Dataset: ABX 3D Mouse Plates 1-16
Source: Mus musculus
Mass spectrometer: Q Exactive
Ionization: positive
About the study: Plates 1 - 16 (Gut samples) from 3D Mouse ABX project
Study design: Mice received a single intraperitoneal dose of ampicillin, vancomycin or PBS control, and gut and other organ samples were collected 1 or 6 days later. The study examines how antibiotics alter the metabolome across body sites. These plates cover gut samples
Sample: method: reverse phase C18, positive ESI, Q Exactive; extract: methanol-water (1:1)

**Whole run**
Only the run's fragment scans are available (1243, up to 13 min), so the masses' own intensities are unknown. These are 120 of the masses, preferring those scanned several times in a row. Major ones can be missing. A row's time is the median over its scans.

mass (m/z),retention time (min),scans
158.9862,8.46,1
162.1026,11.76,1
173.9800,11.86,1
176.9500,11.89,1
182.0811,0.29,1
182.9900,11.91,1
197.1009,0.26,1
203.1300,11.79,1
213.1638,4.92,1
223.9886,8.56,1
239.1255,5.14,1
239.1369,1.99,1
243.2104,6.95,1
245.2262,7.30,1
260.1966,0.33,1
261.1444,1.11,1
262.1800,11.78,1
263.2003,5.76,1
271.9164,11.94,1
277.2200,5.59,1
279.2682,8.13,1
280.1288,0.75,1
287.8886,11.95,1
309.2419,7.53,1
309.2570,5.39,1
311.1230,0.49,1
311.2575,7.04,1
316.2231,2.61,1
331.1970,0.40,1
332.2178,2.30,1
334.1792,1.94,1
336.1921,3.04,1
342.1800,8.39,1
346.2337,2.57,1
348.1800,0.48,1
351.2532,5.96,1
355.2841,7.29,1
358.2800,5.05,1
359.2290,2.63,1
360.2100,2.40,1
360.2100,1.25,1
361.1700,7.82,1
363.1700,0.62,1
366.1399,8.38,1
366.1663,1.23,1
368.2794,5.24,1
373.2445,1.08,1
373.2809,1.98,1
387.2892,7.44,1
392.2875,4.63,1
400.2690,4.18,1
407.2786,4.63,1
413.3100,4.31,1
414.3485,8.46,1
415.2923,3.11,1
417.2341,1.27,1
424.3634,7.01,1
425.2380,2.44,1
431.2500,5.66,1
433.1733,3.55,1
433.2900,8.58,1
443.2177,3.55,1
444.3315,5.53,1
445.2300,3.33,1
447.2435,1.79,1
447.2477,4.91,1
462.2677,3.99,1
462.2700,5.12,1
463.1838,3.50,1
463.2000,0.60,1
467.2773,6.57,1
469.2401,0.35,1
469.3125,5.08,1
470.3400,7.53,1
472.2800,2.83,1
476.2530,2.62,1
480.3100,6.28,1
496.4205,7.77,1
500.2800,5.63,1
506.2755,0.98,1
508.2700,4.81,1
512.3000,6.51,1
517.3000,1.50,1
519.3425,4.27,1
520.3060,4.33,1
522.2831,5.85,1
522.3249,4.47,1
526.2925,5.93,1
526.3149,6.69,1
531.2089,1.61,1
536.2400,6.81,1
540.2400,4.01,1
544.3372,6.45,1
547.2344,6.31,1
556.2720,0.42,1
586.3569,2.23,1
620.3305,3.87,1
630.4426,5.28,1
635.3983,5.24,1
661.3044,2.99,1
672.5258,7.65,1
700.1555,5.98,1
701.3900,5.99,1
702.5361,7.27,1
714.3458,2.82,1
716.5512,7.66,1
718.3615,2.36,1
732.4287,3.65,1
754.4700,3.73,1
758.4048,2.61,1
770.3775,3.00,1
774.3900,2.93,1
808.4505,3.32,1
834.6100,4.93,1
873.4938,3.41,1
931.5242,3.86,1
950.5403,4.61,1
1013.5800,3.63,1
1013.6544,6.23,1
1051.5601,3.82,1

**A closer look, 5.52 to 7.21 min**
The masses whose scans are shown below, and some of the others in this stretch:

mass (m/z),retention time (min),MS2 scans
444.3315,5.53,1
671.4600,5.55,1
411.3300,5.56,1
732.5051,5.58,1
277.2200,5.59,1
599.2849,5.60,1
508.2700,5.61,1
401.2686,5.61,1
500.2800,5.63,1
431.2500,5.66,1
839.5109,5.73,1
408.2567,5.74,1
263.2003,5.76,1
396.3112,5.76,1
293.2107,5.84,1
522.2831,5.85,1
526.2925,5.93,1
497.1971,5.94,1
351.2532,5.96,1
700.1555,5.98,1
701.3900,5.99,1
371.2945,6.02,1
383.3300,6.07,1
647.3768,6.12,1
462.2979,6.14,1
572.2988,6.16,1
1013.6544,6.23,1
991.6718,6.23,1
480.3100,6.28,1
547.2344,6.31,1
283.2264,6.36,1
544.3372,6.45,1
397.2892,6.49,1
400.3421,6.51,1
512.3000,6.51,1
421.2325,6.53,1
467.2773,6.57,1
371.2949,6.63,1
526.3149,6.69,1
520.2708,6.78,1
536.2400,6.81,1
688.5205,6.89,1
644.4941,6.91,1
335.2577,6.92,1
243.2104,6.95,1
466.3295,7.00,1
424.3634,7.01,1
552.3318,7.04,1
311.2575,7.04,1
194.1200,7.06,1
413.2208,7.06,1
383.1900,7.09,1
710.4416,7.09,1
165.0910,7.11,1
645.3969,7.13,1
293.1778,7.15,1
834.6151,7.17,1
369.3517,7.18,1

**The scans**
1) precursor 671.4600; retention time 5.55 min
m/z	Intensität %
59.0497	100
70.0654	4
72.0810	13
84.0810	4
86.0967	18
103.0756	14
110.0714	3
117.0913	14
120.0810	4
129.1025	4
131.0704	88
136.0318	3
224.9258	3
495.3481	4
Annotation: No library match. Tentative formulas, best first: C32H68N2O10P+, score 0.36. By mass alone: 131.0704 C6H11O3+, 117.0913 C6H13O2+, 103.0756 C5H11O2+, 86.0967 C5H12N+, 72.0810 C4H10N+, 59.0497 C3H7O+.

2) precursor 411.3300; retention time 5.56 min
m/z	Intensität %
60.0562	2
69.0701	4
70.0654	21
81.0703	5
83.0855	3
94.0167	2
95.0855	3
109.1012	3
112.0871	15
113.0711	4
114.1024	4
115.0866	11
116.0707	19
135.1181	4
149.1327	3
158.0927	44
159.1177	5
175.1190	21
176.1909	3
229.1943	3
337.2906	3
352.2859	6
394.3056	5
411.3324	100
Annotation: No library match. Formula: undetermined. By mass alone: 158.0927 C6H12N3O2+, 149.1327 C11H17+, 116.0707 C5H10NO2+, 115.0866 C5H11N2O+, 114.1024 C5H12N3+, 113.0711 C5H9N2O+, 112.0871 C5H10N3+, 109.1012 C8H13+, 95.0855 C7H11+, 83.0855 C6H11+, 81.0703 C6H9+, 70.0654 C4H8N+, 69.0701 C5H9+.

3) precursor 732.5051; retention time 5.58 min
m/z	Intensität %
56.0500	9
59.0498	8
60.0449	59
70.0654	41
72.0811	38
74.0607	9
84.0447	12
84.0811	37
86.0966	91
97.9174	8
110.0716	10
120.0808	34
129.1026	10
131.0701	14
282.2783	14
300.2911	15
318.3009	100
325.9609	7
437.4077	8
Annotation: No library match. Formula: undetermined. By mass alone: 131.0701 C6H11O3+, 120.0808 C8H10N+, 110.0716 C5H8N3+, 86.0966 C5H12N+, 84.0811 C5H10N+, 84.0447 C4H6NO+, 74.0607 C3H8NO+, 72.0811 C4H10N+, 70.0654 C4H8N+, 60.0449 C2H6NO+, 59.0498 C3H7O+, 56.0500 C3H6N+.

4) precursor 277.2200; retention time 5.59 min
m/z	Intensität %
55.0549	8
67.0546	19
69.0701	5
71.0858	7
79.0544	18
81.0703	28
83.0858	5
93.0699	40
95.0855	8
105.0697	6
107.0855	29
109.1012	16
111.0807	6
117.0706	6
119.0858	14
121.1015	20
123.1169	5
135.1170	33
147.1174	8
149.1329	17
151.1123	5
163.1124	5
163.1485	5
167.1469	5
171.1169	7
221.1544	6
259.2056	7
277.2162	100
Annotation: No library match. Tentative formulas, best first: C15H33O2S+, score 0.17. By mass alone: 71.0858 C5H11+, 69.0701 C5H9+, 67.0546 C5H7+, 55.0549 C4H7+.

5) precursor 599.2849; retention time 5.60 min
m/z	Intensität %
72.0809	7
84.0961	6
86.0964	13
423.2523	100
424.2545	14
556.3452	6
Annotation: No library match. Formula: undetermined. Precursor loses C6H8O6 to 423.2523. By mass alone: 86.0964 C5H12N+, 72.0809 C4H10N+.

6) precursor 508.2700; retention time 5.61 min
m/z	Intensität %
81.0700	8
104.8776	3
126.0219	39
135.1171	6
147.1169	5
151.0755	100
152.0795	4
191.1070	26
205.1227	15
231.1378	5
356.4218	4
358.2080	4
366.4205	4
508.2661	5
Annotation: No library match. Formula: undetermined. By mass alone: 135.1171 C10H15+, 81.0700 C6H9+.

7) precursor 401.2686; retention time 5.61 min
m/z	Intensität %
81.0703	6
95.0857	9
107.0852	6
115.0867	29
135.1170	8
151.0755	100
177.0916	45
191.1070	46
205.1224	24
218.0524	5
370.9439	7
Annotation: Ion C25H37O4+, likely [M+H]+ of C25H36O4; structure open. Estimated probability 0.86. Class: Prenol lipids. A better scan would help confirm this.
Fragment ions:
81.0703 = C6H9+
95.0857 = C7H11+
107.0852 = C8H11+
135.1170 = C10H15+
151.0755 = C9H11O2+
177.0916 = C11H13O2+
191.1070 = C12H15O2+
205.1224 = C13H17O2+
Structure candidates for C25H36O4 [M+H]+, most likely first:
11'-carboxy-gamma-tocotrienol, CC(=CCCC1(C)CCc2cc(O)c(C)c(C)c2O1)CCC=C(C)CCC(=O)O 46%
none of these 54%

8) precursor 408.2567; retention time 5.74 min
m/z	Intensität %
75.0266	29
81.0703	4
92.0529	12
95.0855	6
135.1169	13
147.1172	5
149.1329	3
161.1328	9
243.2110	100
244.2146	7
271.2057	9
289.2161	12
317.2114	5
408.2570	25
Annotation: Best ion formula, uncertain: C23H38NO3S+. Estimated probability 0.57.
Fragment ions:
75.0266 = C3H7S+
81.0703 = C6H9+
92.0529 = C3H10NS+
95.0855 = C7H11+
135.1169 = C10H15+
147.1172 = C11H15+
161.1328 = C12H17+
243.2110 = C18H27+
271.2057 = C19H27O+
289.2161 = C19H29O2+
317.2114 = C20H29O3+ (loss of C3H9NS)
408.2570 = C23H38NO3S+ precursor
Structure candidates for C23H37NO3S [M+H]+, most likely first:
CSCCNC(=O)C1CC23CCC4C(C)(C(=O)O)CCCC4(C)C2CCC1C3 (in silico) 11%
none of these 89%

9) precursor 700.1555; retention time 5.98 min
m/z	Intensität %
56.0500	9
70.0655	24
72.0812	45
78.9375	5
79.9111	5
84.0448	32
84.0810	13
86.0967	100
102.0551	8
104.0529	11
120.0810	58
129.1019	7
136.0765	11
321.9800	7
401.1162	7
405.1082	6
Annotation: Formula only (level 4): C27H30FN5O14S, [M+H]+.
Fragment ions:
56.0500 = C3H6N+
70.0655 = C4H8N+
72.0812 = C4H10N+
84.0448 = C4H6NO+
84.0810 = C5H10N+
86.0967 = C5H12N+
102.0551 = C4H8NO2+
104.0529 = C4H10NS+

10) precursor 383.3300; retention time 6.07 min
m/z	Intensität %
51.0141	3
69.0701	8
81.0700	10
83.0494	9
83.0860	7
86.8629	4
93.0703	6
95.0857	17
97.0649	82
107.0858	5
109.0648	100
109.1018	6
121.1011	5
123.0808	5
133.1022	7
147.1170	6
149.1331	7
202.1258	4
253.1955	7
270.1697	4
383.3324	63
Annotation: Ion formula C27H43O+; adduct and structure open. Estimated probability 1.00. Class: Steroids and steroid derivatives.
Fragment ions:
69.0701 = C5H9+
81.0700 = C6H9+
83.0494 = C5H7O+
83.0860 = C6H11+
93.0703 = C7H9+
95.0857 = C7H11+
97.0649 = C6H9O+
107.0858 = C8H11+
109.0648 = C7H9O+
109.1018 = C8H13+
121.1011 = C9H13+
123.0808 = C8H11O+
133.1022 = C10H13+
147.1170 = C11H15+
149.1331 = C11H17+
253.1955 = C19H25+
383.3324 = C27H43O+ precursor

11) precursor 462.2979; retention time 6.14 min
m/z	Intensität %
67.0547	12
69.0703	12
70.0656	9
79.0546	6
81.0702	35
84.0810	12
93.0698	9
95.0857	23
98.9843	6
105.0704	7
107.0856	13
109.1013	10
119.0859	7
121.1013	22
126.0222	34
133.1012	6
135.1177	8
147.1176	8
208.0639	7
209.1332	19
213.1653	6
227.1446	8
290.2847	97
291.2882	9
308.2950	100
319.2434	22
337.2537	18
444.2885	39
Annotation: Best ion formula, uncertain: C23H45NO6P+. Estimated probability 0.69. Class: Glycerophospholipids.
Fragment ions:
67.0547 = C5H7+
69.0703 = C5H9+
70.0656 = C4H8N+
79.0546 = C6H7+
81.0702 = C6H9+
84.0810 = C5H10N+
93.0698 = C7H9+
95.0857 = C7H11+
98.9843 = H4O4P+
105.0704 = C8H9+
107.0856 = C8H11+
109.1013 = C8H13+
119.0859 = C9H11+
121.1013 = C9H13+
133.1012 = C10H13+
135.1177 = C10H15+
147.1176 = C11H15+
209.1332 = C16H17+
290.2847 = C20H36N+
308.2950 = C20H38NO+
444.2885 = C23H43NO5P+ (loss of H2O)

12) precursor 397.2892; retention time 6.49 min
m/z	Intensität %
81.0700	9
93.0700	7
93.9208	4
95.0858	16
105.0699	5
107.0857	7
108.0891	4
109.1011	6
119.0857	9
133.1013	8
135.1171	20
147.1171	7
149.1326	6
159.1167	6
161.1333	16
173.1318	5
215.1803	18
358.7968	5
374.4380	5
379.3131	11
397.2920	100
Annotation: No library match. Formula: undetermined. By mass alone: 159.1167 C12H15+, 149.1326 C11H17+, 147.1171 C11H15+, 135.1171 C10H15+, 133.1013 C10H13+, 119.0857 C9H11+, 109.1011 C8H13+, 107.0857 C8H11+, 105.0699 C8H9+, 95.0858 C7H11+, 93.0700 C7H9+, 81.0700 C6H9+.

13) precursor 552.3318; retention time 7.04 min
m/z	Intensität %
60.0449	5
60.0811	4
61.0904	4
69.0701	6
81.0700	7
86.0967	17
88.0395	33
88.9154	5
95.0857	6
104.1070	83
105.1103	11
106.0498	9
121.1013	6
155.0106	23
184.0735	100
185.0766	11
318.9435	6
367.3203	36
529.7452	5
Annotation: Tentatively the lipid LPS 20:1 (C26H50NO9P, [M+H]+). Estimated probability 0.60.
Fragment ions:
60.0449 = C2H6NO+
60.0811 = C3H10N+
69.0701 = C5H9+
81.0700 = C6H9+
86.0967 = C5H12N+
88.0395 = C3H6NO2+
95.0857 = C7H11+
104.1070 = C5H14NO+
106.0498 = C3H8NO3+
121.1013 = C9H13+
155.0106 = C3H8O5P+
184.0735 = C5H15NO4P+
367.3203 = C23H43O3+

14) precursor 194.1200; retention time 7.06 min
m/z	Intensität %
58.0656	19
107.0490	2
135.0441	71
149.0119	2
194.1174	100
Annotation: Ion C11H16NO2+, likely [M+H]+ of C11H15NO2; structure open. Estimated probability 0.89.
Fragment ions:
58.0656 = C3H8N+
135.0441 = C8H7O2+ (loss of C3H9N)
194.1174 = C11H16NO2+ precursor
Structure candidates for C11H15NO2 [M+H]+, most likely first:
Butyl 4-aminobenzoate, CCCCOC(=O)c1ccc(N)cc1 29%
pentyl pyridine-4-carboxylate, CCCCCOC(=O)c1ccncc1 7%
none of these 64%

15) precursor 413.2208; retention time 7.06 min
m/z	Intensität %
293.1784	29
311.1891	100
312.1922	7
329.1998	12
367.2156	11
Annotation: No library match. Tentative formulas, best first: C18H39O6P2+, score 0.12; C19H33N4O4S+, score 0.09. Precursor loses CH2O2 to 367.2156.

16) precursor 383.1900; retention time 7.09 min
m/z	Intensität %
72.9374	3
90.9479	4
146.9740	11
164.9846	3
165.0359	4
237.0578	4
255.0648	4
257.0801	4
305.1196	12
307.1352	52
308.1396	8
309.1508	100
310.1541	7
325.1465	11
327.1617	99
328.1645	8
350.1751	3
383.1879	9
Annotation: Probably not a sample metabolite as such: iron adduct ion, FeC14H37N3O3S+. Estimated probability 0.61.

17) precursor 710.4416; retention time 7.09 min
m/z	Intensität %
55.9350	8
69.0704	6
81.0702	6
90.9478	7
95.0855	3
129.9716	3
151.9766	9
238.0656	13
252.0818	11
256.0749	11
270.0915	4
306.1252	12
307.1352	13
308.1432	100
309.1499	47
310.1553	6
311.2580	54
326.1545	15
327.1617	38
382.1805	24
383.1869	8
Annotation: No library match. Tentative formulas, best first: C45H60NO6+, score 0.37. By mass alone: 81.0702 C6H9+, 69.0704 C5H9+.

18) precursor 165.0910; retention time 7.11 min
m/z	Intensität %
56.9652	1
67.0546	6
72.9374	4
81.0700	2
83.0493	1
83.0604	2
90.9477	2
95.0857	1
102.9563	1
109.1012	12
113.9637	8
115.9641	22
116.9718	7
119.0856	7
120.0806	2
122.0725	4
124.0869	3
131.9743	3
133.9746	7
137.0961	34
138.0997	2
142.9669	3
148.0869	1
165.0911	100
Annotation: Best ion formula, uncertain: C10H13O2+. Possibly formed in the source. Estimated probability 0.87.
Fragment ions:
67.0546 = C5H7+ (loss of C5H6O2)
81.0700 = C6H9+ (loss of C4H4O2)
95.0857 = C7H11+ (loss of C3H2O2)
109.1012 = C8H13+ (loss of C2O2)
119.0856 = C9H11+ (loss of CH2O2)
122.0725 = C8H10O+•
137.0961 = C9H13O+ (loss of CO)
165.0911 = C10H13O2+ precursor

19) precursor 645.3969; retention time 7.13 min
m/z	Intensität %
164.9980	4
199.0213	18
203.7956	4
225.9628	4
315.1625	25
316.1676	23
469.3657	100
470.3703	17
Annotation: Ion C35H58NaO9+, likely [M+Na]+ of C35H58O9; structure open. Estimated probability 0.93.
Fragment ions:
199.0213 = C6H8NaO6+
316.1676 = C19H24O4+•
469.3657 = C29H50NaO3+

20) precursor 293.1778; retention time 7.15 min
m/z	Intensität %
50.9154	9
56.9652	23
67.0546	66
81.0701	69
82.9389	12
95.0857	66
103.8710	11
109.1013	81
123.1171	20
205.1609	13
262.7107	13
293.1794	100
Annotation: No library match. Tentative formulas, best first: C14H29O4S+, score 0.74; C17H26ClN2+, score 0.13. Top candidate: [M+H]+ of C14H28O4S. Assuming C14H29O4S+: assigned product ions: 123.1171 C9H15+, 109.1013 C8H13+, 95.0857 C7H11+, 81.0701 C6H9+, 67.0546 C5H7+.

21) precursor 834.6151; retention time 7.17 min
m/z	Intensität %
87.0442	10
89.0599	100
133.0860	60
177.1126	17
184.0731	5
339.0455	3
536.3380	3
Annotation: [M+NH4]+ of C41H84O15; a weak lead is CCCCCCCCCCCCCOCCOCCOCCOCCOCCOCCOCCOCCOCCOCCOCCOCCOCCOCCO or something close to it. Estimated probability 0.68.
Fragment ions:
87.0442 = C4H7O2+
89.0599 = C4H9O2+
133.0860 = C6H13O3+
177.1126 = C8H17O4+

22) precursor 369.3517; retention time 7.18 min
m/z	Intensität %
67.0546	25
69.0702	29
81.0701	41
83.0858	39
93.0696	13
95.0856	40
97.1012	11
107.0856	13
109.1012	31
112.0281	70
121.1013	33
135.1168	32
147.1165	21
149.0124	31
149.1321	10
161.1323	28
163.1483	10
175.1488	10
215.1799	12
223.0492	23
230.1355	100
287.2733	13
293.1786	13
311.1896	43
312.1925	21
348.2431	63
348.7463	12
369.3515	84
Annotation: Best ion formula, uncertain: C27H45+. Estimated probability 0.71.
Fragment ions:
67.0546 = C5H7+
69.0702 = C5H9+
81.0701 = C6H9+
83.0858 = C6H11+
93.0696 = C7H9+
95.0856 = C7H11+
97.1012 = C7H13+
107.0856 = C8H11+
109.1012 = C8H13+
121.1013 = C9H13+
135.1168 = C10H15+
147.1165 = C11H15+
149.1321 = C11H17+
161.1323 = C12H17+
163.1483 = C12H19+
175.1488 = C13H19+
215.1799 = C16H23+
287.2733 = C21H35+ (loss of C6H10)
369.3515 = C27H45+ precursor

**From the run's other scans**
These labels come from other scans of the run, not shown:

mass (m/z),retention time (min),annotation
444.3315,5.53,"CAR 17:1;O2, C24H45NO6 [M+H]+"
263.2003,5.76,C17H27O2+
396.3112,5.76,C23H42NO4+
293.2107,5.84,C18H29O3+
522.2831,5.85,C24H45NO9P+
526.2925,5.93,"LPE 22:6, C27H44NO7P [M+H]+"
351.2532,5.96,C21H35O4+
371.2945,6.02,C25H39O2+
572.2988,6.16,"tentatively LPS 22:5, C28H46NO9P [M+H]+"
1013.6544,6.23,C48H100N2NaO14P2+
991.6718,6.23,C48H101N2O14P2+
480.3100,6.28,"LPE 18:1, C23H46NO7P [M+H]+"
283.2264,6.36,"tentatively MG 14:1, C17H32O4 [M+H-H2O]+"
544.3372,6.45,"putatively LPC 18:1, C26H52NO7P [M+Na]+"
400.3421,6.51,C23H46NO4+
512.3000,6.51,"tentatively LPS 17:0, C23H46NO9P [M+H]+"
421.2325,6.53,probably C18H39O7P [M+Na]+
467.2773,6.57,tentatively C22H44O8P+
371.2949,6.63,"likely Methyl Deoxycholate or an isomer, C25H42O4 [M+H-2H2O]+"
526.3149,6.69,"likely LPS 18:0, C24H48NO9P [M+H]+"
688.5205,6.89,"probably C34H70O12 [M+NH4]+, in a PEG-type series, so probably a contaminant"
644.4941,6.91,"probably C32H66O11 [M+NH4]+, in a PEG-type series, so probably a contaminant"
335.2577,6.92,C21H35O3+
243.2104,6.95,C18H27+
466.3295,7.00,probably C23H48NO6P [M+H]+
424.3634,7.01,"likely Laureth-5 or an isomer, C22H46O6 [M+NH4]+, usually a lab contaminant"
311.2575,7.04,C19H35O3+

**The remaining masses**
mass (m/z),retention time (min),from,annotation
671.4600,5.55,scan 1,unassigned
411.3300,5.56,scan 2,unassigned
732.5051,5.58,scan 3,unassigned
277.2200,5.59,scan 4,unassigned
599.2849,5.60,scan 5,unassigned
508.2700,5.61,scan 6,unassigned
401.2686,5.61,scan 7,probably C25H36O4 [M+H]+
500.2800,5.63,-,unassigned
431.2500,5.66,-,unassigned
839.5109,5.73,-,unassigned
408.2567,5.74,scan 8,tentatively C23H38NO3S+
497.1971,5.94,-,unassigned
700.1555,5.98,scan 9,probably C27H30FN5O14S [M+H]+
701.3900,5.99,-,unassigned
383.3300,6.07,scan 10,C27H43O+
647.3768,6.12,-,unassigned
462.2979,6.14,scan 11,tentatively C23H45NO6P+
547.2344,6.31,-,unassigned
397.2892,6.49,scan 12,unassigned
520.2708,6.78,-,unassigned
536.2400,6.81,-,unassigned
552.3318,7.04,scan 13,"tentatively LPS 20:1, C26H50NO9P [M+H]+"
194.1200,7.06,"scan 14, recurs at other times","probably C11H15NO2 [M+H]+ (perhaps background, or a peak's tail)"
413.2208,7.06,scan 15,unassigned
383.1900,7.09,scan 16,probably an iron adduct ion
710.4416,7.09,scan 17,unassigned
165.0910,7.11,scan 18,tentatively C10H13O2+
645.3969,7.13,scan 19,probably C35H58O9 [M+Na]+
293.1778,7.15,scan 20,unassigned
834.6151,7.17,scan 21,"tentatively CCCCCCCCCCCCCOCCOCCOCCOCCOCCOCCOCCOCCOCCOCCOCCOCCOCCOCCO or an isomer, C41H84O15 [M+NH4]+, usually a lab contaminant"
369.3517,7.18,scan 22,tentatively C27H45+